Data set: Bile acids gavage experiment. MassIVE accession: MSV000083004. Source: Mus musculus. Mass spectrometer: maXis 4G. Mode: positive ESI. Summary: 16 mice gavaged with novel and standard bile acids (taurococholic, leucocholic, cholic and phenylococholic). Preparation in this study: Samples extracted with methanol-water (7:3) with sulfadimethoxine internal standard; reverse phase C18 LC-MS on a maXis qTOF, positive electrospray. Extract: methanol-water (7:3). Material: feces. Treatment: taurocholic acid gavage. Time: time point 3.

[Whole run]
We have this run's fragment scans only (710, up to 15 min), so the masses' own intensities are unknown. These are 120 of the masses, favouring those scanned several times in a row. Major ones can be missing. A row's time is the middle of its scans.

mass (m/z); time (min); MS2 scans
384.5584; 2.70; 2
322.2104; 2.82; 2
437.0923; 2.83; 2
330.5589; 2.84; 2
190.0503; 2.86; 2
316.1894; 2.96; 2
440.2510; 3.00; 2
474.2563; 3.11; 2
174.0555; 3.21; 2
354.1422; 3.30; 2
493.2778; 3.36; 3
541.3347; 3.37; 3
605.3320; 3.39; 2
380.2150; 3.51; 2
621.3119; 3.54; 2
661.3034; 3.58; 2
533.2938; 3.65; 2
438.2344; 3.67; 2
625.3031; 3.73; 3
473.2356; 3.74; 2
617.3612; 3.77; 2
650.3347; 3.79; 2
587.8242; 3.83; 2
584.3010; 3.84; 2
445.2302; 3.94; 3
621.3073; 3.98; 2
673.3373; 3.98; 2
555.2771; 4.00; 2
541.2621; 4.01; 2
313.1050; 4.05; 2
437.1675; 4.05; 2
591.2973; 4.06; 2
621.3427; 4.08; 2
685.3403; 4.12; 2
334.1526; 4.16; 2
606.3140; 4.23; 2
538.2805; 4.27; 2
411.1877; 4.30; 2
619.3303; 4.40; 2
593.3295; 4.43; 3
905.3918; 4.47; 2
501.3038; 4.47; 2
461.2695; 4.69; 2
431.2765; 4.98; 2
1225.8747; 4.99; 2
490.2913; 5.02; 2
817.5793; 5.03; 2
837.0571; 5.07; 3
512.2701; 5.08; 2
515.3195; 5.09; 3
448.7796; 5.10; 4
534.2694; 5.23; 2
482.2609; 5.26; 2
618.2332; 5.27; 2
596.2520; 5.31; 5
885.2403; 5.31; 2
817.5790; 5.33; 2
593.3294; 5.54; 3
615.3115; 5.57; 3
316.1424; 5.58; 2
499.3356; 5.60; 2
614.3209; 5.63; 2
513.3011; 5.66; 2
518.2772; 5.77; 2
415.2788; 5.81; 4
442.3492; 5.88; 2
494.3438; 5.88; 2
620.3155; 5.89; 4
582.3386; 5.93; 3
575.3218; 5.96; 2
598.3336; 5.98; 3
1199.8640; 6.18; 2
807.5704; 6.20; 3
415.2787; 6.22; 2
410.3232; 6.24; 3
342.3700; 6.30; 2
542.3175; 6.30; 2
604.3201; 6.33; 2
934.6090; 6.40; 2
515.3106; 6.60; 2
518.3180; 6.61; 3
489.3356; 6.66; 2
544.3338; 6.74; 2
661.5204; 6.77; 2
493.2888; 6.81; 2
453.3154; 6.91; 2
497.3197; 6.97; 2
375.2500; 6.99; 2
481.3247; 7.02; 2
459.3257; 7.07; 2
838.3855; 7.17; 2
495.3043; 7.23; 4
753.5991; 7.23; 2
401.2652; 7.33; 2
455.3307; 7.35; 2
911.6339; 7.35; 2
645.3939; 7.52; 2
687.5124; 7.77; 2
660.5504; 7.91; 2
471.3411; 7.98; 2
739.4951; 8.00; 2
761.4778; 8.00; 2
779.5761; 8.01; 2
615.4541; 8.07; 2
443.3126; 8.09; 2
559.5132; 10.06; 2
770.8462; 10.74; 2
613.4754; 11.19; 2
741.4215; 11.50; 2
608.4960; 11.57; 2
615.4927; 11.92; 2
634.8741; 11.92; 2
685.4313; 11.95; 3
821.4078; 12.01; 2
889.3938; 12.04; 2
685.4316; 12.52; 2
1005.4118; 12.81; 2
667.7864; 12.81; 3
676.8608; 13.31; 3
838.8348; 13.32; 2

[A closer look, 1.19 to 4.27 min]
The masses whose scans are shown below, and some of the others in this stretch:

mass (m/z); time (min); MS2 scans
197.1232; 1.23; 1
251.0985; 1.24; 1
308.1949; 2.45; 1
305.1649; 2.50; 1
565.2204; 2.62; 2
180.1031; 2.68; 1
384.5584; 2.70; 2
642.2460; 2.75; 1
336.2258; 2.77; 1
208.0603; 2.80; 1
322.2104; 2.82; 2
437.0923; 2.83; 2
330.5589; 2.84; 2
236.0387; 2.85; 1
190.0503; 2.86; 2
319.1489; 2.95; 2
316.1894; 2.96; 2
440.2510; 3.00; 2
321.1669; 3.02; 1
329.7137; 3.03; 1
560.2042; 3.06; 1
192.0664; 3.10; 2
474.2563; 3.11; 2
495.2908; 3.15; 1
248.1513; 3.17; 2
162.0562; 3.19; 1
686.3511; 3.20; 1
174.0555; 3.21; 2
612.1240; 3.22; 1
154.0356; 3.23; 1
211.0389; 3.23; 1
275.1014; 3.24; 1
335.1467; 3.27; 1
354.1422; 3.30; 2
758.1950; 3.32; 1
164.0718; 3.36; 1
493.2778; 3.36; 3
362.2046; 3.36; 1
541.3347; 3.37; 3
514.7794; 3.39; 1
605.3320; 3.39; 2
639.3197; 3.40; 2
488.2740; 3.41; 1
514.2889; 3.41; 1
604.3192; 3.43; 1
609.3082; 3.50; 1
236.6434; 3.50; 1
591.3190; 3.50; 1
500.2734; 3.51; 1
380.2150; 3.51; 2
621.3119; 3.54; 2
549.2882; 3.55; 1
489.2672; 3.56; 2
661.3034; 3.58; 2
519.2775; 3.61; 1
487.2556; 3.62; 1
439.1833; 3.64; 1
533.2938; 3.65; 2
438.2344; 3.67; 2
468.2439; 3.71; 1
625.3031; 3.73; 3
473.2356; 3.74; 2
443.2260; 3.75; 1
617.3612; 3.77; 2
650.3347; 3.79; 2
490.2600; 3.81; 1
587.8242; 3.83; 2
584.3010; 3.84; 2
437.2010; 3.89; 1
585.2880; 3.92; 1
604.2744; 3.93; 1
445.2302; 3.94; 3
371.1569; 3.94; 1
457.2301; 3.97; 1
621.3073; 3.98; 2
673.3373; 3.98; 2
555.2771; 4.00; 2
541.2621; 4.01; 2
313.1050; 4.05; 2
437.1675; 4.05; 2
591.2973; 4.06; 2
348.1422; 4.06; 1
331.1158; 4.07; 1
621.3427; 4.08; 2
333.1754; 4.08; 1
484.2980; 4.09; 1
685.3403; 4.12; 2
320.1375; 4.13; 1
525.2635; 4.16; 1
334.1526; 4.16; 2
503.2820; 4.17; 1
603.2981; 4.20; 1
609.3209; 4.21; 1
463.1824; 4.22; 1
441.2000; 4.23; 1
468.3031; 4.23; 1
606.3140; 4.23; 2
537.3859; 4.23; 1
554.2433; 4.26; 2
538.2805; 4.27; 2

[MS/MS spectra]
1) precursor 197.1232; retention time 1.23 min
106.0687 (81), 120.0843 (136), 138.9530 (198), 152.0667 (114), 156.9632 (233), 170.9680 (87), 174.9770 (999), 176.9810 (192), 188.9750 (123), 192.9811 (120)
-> Losses from the precursor: C2H7N to 152.0667. Formula: undetermined. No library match.

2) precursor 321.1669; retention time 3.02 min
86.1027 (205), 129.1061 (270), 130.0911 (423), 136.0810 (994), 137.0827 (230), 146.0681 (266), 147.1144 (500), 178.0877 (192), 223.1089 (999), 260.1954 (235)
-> Formula: undetermined. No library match.

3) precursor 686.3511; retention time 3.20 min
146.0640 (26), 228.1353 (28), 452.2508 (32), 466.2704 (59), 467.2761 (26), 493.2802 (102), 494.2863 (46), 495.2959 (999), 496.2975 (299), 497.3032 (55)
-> Ranked ion formulas (unconfirmed): C37H52NO11+ 0.15. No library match.

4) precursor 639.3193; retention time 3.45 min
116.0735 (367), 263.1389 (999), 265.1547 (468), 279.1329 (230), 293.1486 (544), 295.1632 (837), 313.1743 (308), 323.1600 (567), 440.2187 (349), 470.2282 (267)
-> Tentative composition C30H47N4O11+. (p = 0.64).
Ranked candidates for C30H46N4O11 [M+H]+:
  CC(C)CC(NC(=O)C(NCC(=O)C(O)C(O)C(O)CO)C(C)O)C(=O)NC(Cc1ccccc1)C(=O)N1CCCC1C(=O)O (in silico) 0.14
  something else 0.86
Peak assignments:
  263.1389 C14H19N2O3+
  265.1547 C14H21N2O3+
  279.1329 C14H19N2O4+
  293.1486 C15H21N2O4+
  323.1600 C16H23N2O5+

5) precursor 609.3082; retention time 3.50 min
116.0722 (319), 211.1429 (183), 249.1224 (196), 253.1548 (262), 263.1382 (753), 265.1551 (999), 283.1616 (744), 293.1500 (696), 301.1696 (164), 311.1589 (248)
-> Tentative composition C29H45N4O10+. (p = 0.52).
Peak assignments:
  211.1429 C11H19N2O2+
  249.1224 C13H17N2O3+
  253.1548 C13H21N2O3+
  263.1382 C14H19N2O3+
  265.1551 C14H21N2O3+
  283.1616 C9H23N4O6+
  293.1500 C15H21N2O4+
  301.1696 C21H21N2+

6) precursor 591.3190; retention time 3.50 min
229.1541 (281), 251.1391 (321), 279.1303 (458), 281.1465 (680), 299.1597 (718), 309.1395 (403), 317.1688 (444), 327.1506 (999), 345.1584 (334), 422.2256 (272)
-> Ion C26H47N4O11+, likely [M+H]+ of C26H46N4O11; structure open. (p = 0.71).
Peak assignments:
  229.1541 C11H21N2O3+
  251.1391 C13H19N2O3+
  279.1303 C9H19N4O6+
  281.1465 C9H21N4O6+
  299.1597 C14H23N2O5+
  327.1506 C10H23N4O8+

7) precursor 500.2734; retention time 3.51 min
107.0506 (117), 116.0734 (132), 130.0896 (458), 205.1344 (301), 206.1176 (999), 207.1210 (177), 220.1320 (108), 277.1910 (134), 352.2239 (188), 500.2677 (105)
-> Tentative composition C27H38N3O6+. (p = 0.78).
Ranked candidates for C27H37N3O6 [M+H]+:
  O=C(CO)NCCCCN(CCCNC(=O)CCc1ccc(O)cc1)C(=O)CCc1ccc(O)cc1 (in silico) 0.13
  something else 0.87
Peak assignments:
  107.0506 C7H7O+
  205.1344 C12H17N2O+
  206.1176 C12H16NO2+
  220.1320 C13H18NO2+
  277.1910 C16H25N2O2+
  352.2239 C18H30N3O4+ (loss of C9H8O2)

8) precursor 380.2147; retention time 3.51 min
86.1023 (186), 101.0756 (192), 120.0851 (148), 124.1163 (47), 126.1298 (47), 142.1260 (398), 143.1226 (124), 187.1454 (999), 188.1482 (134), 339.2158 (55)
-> Ion C19H30N3O5+, likely [M+H]+ of C19H29N3O5; structure open. Much of the strong signal is not assigned to this ion.

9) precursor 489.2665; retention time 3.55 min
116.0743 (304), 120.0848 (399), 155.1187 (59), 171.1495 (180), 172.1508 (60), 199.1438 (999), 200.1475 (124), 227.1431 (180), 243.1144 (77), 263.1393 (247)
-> Tentative composition C25H37N4O6+. (p = 0.54).
Peak assignments:
  155.1187 C8H15N2O+
  171.1495 C9H19N2O+
  199.1438 C10H19N2O2+
  227.1431 C16H19O+
  243.1144 C14H15N2O2+
  263.1393 C14H19N2O3+

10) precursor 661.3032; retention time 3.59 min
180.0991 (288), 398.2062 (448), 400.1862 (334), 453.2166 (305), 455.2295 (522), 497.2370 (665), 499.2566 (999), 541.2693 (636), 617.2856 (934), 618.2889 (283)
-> Losses from the precursor: C6H10O5 to 499.2566. Formula: undetermined. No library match.

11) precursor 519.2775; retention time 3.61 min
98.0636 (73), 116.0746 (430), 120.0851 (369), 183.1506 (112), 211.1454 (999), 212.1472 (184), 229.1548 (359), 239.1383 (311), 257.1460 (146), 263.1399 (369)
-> Ion C26H39N4O7+, likely [M+H]+ of C26H38N4O7; structure open. (p = 0.87). Likely class: Carboxylic acids and derivatives.
Peak assignments:
  183.1506 C10H19N2O+
  211.1454 C11H19N2O2+
  229.1548 C11H21N2O3+
  239.1383 C12H19N2O3+
  257.1460 C7H21N4O6+
  263.1399 C14H19N2O3+

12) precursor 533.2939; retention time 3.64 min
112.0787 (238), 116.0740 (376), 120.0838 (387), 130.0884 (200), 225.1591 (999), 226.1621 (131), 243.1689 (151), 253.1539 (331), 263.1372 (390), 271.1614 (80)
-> Ion C27H41N4O7+, likely [M+H]+ of C27H40N4O7; structure open. (p = 0.93).
Peak assignments:
  225.1591 C12H21N2O2+
  243.1689 C12H23N2O3+
  253.1539 C13H21N2O3+
  271.1614 C8H23N4O6+

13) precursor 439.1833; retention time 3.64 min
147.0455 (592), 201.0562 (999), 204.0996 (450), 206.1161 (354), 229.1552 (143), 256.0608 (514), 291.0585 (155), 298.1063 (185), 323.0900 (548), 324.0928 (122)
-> Ion C24H27N2O6+, likely [M+H]+ of C24H26N2O6; structure open. (p = 0.72).
Peak assignments:
  147.0455 C9H7O2+
  201.0562 C12H9O3+
  256.0608 C14H10NO4+ (loss of C10H17NO2)
  298.1063 C17H16NO4+ (loss of C7H11NO2)
  323.0900 C19H15O5+ (loss of C5H12N2O)

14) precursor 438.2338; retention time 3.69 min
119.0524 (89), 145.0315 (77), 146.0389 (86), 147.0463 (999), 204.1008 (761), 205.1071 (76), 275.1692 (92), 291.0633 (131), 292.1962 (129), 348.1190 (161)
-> The ion is C25H32N3O4+. A better scan would help confirm this. Much of the strong signal is not assigned to this ion.

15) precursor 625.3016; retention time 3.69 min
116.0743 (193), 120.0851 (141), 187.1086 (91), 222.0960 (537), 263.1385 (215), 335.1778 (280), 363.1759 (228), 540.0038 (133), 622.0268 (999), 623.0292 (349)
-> Tentative composition C29H45N4O11+. A better scan would help confirm this. Much of the strong signal is not assigned to this ion.

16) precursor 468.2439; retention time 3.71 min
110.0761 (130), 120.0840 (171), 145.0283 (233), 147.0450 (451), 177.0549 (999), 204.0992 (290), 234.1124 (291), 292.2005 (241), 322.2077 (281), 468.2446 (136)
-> Ion C26H34N3O5+, likely [M+H]+ of C26H33N3O5; structure open. (p = 0.74).
Ranked candidates for C26H33N3O5 [M+H]+:
  COc1cc(C=CC(=O)NCCCNCCCCNC(=O)C=Cc2ccc(O)cc2)ccc1O 0.14
  COc1cc(C=CC(=O)NCCCCNCCCNC(=O)C=Cc2ccc(O)cc2)ccc1O 0.13
  COc1cc(C=CC(=O)N(CCCN)CCCCNC(=O)C=Cc2ccc(O)cc2)ccc1O 0.05
  COc1cc(C=CC(=O)N(CCCCN)CCCNC(=O)C=Cc2ccc(O)cc2)ccc1O 0.04
  something else 0.64
Peak assignments:
  145.0283 C9H5O2+
  147.0450 C9H7O2+
  177.0549 C10H9O3+
  204.0992 C7H14N3O4+
  234.1124 C13H16NO3+
  468.2446 C26H34N3O5+ (precursor)

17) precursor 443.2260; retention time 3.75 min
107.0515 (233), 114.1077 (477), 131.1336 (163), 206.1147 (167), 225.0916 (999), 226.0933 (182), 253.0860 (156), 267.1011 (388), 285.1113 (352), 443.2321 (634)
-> Ion C23H31N4O5+, likely [M+H]+ of C23H30N4O5; structure open. (p = 0.89).
Peak assignments:
  206.1147 C7H16N3O4+
  225.0916 C15H13O2+
  253.0860 C16H13O3+ (loss of C7H18N4O2)
  267.1011 C17H15O3+ (loss of C6H16N4O2)
  443.2321 C23H31N4O5+ (precursor)

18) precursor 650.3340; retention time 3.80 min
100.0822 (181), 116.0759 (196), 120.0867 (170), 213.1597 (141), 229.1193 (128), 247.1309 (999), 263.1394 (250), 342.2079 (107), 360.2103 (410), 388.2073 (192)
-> Ion C31H48N5O10+, likely [M+H]+ of C31H47N5O10; structure open. (p = 0.78). Likely class: Carboxylic acids and derivatives.
Peak assignments:
  213.1597 C11H21N2O2+
  229.1193 C10H17N2O4+
  247.1309 C10H19N2O5+
  263.1394 C14H19N2O3+
  342.2079 C21H28NO3+
  360.2103 C11H30N5O8+

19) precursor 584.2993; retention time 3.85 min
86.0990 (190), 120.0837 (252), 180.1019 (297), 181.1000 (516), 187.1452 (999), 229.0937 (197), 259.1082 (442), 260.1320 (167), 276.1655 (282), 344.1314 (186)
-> Formula: undetermined. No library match.

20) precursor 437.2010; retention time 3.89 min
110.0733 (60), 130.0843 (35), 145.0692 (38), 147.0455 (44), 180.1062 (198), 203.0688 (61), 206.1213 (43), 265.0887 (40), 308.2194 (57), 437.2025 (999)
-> The ion is C23H30N2NaO5+. This ion alone may not settle the call.

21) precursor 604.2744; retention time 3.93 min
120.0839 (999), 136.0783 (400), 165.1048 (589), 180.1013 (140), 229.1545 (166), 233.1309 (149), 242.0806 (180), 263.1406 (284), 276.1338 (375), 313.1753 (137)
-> Tentative composition C32H38N5O7+. (p = 0.54).
Peak assignments:
  180.1013 C10H14NO2+
  229.1545 C11H21N2O3+
  242.0806 C14H12NO3+
  263.1406 C14H19N2O3+
  276.1338 C14H18N3O3+
  313.1753 C15H25N2O5+

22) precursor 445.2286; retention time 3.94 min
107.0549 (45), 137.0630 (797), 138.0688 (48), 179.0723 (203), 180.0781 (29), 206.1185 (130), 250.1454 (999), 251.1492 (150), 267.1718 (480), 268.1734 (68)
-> Tentatively JBIR-94, COc1cc(CCC(=O)NCCCCNC(=O)CCc2ccc(O)c(OC)c2)ccc1O (C24H32N2O6, [M+H]+). (p = 0.66). Likely class: Phenols.
Ranked candidates for C24H32N2O6 [M+H]+:
  JBIR-94, COc1cc(CCC(=O)NCCCCNC(=O)CCc2ccc(O)c(OC)c2)ccc1O 0.66
  something else 0.34
Peak assignments:
  179.0723 C13H9N+•
  206.1185 C12H16NO2+
  250.1454 C14H20NO3+ (loss of C10H13NO3)
  267.1718 C14H23N2O3+ (loss of C10H10O3)

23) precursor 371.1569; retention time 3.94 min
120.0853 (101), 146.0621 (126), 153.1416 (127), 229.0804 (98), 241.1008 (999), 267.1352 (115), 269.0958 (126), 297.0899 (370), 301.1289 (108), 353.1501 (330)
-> Losses from the precursor: H2O to 353.1501. Formula: undetermined. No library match.

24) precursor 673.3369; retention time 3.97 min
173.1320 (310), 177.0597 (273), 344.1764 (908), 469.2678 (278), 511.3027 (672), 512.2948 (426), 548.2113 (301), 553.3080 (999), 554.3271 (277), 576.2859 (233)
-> Ion C32H50N4NaO10+, likely [M+Na]+ of C32H50N4O10; structure open. This ion alone may not settle the call. (p = 0.76).
Peak assignments:
  173.1320 C13H17+
  548.2113 C23H33N4NaO10+•
  553.3080 C26H46N2NaO9+ (loss of C6H4N2O)
  576.2859 C27H43N3NaO9+ (loss of C5H7NO)

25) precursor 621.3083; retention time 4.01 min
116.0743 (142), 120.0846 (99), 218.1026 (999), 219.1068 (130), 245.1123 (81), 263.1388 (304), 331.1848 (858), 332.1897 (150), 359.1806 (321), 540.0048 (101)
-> Ion C30H45N4O10+, likely [M+H]+ of C30H44N4O10; structure open. (p = 0.92).
Peak assignments:
  218.1026 C9H16NO5+
  245.1123 C10H17N2O5+
  263.1388 C14H19N2O3+

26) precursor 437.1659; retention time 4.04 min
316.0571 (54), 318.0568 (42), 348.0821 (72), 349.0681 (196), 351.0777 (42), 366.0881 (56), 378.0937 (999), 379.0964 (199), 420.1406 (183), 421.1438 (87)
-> Losses from the precursor: NH3 to 420.1406, C3H9N to 378.0937. Formula: undetermined. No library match.

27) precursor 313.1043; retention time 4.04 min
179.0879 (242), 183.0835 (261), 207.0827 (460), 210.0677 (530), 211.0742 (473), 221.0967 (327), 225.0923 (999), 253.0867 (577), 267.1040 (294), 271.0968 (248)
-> Ion C18H17O5+, likely [M+H]+ of C18H16O5; structure open. (p = 0.82).
Peak assignments:
  210.0677 C14H10O2+•
  211.0742 C14H11O2+ (loss of C4H6O3)
  221.0967 C16H13O+ (loss of C2H4O4)
  225.0923 C15H13O2+ (loss of C3H4O3)
  253.0867 C16H13O3+ (loss of C2H4O2)
  267.1040 C17H15O3+ (loss of CH2O2)
  271.0968 C16H15O4+ (loss of C2H2O)

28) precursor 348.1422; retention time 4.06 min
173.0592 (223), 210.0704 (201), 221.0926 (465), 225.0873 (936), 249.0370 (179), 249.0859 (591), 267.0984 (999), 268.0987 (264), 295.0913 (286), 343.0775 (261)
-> The ion is C18H22NO6+. A better scan would help confirm this. Much of the strong signal is not assigned to this ion.

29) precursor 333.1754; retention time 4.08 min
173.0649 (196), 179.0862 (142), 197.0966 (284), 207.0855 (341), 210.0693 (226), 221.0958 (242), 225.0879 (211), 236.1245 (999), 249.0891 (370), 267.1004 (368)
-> Tentative composition C19H23F2N2O+. (p = 0.58).
Ranked candidates for C19H22F2N2O [M+H]+:
  1-[2-[2-(difluoromethoxy)phenyl]-1-phenylethyl]piperazine, FC(F)Oc1ccccc1CC(c1ccccc1)N1CCNCC1 0.32
  something else 0.68
Peak assignments:
  197.0966 C14H13O+ (loss of C5H10F2N2)
  207.0855 C12H11F2N+•
  236.1245 C14H16F2N+ (loss of C5H7NO)

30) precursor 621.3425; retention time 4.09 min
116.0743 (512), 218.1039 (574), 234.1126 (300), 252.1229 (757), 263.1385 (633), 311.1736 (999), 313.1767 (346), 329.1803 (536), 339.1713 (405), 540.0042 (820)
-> Tentative composition C31H49N4O9+. (p = 0.54).
Peak assignments:
  218.1039 C9H16NO5+
  234.1126 C13H16NO3+
  252.1229 C13H18NO4+
  263.1385 C14H19N2O3+
  313.1767 C15H25N2O5+
  339.1713 C20H23N2O3+

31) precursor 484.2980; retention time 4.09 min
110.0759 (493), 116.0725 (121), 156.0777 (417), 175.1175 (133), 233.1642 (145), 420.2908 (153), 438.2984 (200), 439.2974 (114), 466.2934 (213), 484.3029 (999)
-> Losses from the precursor: H2O to 466.2934, CH2O2 to 438.2984. Formula: undetermined. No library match.

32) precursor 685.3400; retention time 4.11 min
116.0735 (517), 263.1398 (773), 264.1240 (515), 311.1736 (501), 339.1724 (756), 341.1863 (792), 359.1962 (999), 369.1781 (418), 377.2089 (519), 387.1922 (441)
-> Ion C35H49N4O10+, likely [M+H]+ of C35H48N4O10; structure open. (p = 0.78).
Ranked candidates for C35H48N4O10 [M+H]+:
  CC(C)CC(NC(=O)C(Cc1ccccc1)NCC(=O)C(O)C(O)C(O)CO)C(=O)NC(Cc1ccccc1)C(=O)N1CCCC1C(=O)O (in silico) 0.10
  CCC(C)C(NC(=O)C(Cc1ccccc1)NCC(=O)C(O)C(O)C(O)CO)C(=O)NC(Cc1ccccc1)C(=O)N1CCCC1C(=O)O (in silico) 0.04
  something else 0.86
Peak assignments:
  263.1398 C14H19N2O3+
  264.1240 C14H18NO4+
  341.1863 C20H25N2O3+
  359.1962 C20H27N2O4+
  387.1922 C21H27N2O5+

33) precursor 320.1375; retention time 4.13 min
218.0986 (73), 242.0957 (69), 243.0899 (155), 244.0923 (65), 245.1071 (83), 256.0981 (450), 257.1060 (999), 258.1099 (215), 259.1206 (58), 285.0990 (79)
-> Ion C19H18N3O2+, likely [M+H]+ of C19H17N3O2; structure open. (p = 0.84). Likely class: Indoles and derivatives.
Ranked candidates for C19H17N3O2 [M+H]+:
  2-amino-3-[2-(1H-indol-3-yl)-1H-indol-3-yl]propanoic acid, NC(Cc1c(-c2c[nH]c3ccccc23)[nH]c2ccccc12)C(=O)O 0.17
  something else 0.83
Peak assignments:
  242.0957 C18H12N+ (loss of CH6N2O2)
  245.1071 C17H13N2+ (loss of C2H5NO2)
  256.0981 C18H12N2+•
  257.1060 C18H13N2+ (loss of CH5NO2)

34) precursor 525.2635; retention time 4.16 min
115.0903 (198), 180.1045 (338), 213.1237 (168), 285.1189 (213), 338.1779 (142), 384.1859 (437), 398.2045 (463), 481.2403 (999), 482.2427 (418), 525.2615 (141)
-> Ion C26H38N4NaO6+, likely [M+Na]+ of C26H38N4O6; structure open. This ion alone may not settle the call. (p = 0.81).
Peak assignments:
  384.1859 C25H24N2O2+•
  398.2045 C20H29N3NaO4+ (loss of C6H9NO2)
  481.2403 C24H34N4NaO5+ (loss of C2H4O)

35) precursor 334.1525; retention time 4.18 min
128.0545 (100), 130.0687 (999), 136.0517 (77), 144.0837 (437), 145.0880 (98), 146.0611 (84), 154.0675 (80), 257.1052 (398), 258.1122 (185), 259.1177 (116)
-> The ion is C20H20N3O2+. Much of the strong signal is not assigned to this ion.

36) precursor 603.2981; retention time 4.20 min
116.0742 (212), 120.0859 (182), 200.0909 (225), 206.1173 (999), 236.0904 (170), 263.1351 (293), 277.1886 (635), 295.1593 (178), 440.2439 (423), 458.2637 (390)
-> Formula: undetermined. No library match.

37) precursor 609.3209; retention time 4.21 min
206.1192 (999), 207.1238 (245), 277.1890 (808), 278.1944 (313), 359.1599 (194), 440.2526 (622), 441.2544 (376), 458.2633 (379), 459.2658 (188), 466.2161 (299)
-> Formula: undetermined. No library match.

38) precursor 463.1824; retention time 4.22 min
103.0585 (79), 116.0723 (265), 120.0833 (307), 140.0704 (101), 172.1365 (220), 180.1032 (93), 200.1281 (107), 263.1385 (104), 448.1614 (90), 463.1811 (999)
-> The ion is C24H28N2NaO6+. This ion alone may not settle the call.

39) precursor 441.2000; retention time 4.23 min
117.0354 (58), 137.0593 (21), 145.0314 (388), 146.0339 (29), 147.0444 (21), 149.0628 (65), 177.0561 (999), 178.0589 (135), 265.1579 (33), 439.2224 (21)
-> Likely Diferuloyl putrescine, COc1cc(C=CC(=O)NCCCCNC(=O)C=Cc2ccc(O)c(OC)c2)ccc1O (C24H28N2O6, [M+H]+). (p = 0.82). Likely class: Cinnamic acids and derivatives.
Ranked candidates for C24H28N2O6 [M+H]+:
  Diferuloyl putrescine, COc1cc(C=CC(=O)NCCCCNC(=O)C=Cc2ccc(O)c(OC)c2)ccc1O 0.82
  something else 0.18
Peak assignments:
  177.0561 C10H9O3+ feruloyl acylium

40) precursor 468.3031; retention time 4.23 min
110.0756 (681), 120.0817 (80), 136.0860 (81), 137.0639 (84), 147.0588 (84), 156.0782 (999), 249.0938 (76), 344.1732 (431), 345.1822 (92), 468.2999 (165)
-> Tentative composition C24H42N3O6+. A better scan would help confirm this.

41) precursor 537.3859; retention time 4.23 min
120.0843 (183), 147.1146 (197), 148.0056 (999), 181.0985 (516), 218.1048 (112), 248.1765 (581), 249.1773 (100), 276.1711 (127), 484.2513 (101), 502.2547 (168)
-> Ion C30H53N2O6+, likely [M+H]+ of C30H52N2O6; structure open. Much of the strong signal is not assigned to this ion.

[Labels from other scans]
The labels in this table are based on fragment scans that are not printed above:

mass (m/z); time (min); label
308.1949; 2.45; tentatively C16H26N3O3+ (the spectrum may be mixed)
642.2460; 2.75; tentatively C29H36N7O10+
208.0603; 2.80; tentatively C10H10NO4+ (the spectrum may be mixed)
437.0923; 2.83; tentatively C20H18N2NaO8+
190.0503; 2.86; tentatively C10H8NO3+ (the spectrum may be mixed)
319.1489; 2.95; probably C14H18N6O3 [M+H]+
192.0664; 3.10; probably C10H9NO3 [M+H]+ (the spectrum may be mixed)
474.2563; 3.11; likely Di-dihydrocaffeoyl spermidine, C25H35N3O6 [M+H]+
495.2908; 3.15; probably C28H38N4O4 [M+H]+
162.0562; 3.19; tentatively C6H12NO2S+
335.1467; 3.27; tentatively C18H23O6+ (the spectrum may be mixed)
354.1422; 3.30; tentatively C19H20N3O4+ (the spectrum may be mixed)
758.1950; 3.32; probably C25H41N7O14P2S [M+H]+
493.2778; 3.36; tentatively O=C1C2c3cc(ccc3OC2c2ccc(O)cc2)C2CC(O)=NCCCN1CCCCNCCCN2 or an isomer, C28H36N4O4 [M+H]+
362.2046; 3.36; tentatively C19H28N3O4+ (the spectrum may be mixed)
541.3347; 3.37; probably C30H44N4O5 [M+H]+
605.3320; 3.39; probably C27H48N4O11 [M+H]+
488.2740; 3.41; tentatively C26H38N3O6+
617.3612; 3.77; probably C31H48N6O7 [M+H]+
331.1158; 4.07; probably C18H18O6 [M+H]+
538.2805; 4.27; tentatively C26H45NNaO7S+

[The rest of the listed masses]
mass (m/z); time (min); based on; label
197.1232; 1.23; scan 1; no label
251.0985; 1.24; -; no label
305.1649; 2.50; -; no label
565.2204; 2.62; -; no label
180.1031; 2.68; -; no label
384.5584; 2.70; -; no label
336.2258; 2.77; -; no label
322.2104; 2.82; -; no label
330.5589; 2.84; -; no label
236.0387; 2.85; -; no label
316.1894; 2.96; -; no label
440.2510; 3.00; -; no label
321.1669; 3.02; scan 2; no label
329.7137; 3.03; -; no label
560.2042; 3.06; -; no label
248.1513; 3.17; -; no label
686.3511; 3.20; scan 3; no label
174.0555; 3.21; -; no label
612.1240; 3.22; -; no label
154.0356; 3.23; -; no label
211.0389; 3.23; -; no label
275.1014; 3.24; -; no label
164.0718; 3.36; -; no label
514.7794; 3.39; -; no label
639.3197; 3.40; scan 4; tentatively C30H47N4O11+
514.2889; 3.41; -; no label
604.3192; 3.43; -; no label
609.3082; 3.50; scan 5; tentatively C29H45N4O10+
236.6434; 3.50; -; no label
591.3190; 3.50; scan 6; probably C26H46N4O11 [M+H]+
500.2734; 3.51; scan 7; tentatively C27H38N3O6+
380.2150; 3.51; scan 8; probably C19H29N3O5 [M+H]+ (the spectrum may be mixed)
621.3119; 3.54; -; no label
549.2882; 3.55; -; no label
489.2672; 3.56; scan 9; tentatively C25H37N4O6+
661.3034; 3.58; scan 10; no label
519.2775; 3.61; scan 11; probably C26H38N4O7 [M+H]+
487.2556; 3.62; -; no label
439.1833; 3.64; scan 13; probably C24H26N2O6 [M+H]+
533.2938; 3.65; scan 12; probably C27H40N4O7 [M+H]+
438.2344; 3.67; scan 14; probably C25H32N3O4+ (the spectrum may be mixed)
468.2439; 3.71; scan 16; probably C26H33N3O5 [M+H]+
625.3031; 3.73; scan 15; tentatively C29H45N4O11+ (the spectrum may be mixed)
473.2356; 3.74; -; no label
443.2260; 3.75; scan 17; probably C23H30N4O5 [M+H]+
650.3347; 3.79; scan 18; probably C31H47N5O10 [M+H]+
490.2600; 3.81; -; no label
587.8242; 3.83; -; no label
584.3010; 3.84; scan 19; no label
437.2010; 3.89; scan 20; probably C23H30N2NaO5+
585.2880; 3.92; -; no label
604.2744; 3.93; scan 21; tentatively C32H38N5O7+
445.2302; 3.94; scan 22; tentatively JBIR-94, C24H32N2O6 [M+H]+
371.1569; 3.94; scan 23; no label
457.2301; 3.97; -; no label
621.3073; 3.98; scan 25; probably C30H44N4O10 [M+H]+
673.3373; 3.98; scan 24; probably C32H50N4O10 [M+Na]+
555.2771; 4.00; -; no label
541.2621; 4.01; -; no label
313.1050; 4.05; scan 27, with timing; probably [M+H-H2O]+ of the molecule that gives 331.1158 (C18H18O6)
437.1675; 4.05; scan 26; no label
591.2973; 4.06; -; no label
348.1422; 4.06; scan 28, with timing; probably [M+NH4]+ of the molecule that gives 331.1158 (C18H18O6)
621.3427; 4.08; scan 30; tentatively C31H49N4O9+
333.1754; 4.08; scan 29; tentatively C19H23F2N2O+
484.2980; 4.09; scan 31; no label
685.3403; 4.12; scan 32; probably C35H48N4O10 [M+H]+
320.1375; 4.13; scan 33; probably C19H17N3O2 [M+H]+
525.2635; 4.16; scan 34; probably C26H38N4O6 [M+Na]+
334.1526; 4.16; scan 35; probably C20H20N3O2+ (the spectrum may be mixed)
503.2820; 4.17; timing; probably [M+H]+ of the molecule that gives 525.2635 (C26H38N4O6)
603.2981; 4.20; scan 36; no label
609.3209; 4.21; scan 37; no label
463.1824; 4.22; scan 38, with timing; probably [M+Na]+ of the molecule that gives 441.2000 (likely Diferuloyl putrescine)
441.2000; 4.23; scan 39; likely Diferuloyl putrescine, C24H28N2O6 [M+H]+
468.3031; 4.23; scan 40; tentatively C24H42N3O6+
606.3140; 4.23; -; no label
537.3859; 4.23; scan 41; probably C30H52N2O6 [M+H]+ (the spectrum may be mixed)
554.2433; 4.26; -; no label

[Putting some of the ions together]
- At 4.07 min, 3 masses probably come from one molecule, C18H18O6: 331.1158 [M+H]+, 348.1422 [M+NH4]+ and 313.1050 [M+H-H2O]+.
- At 4.16 min, 2 masses probably come from one molecule, C26H38N4O6: 525.2635 [M+Na]+ and 503.2820 [M+H]+.
- At 4.23 min, 2 masses probably come from one molecule, likely Diferuloyl putrescine (C24H28N2O6): 441.2000 [M+H]+ and 463.1824 [M+Na]+.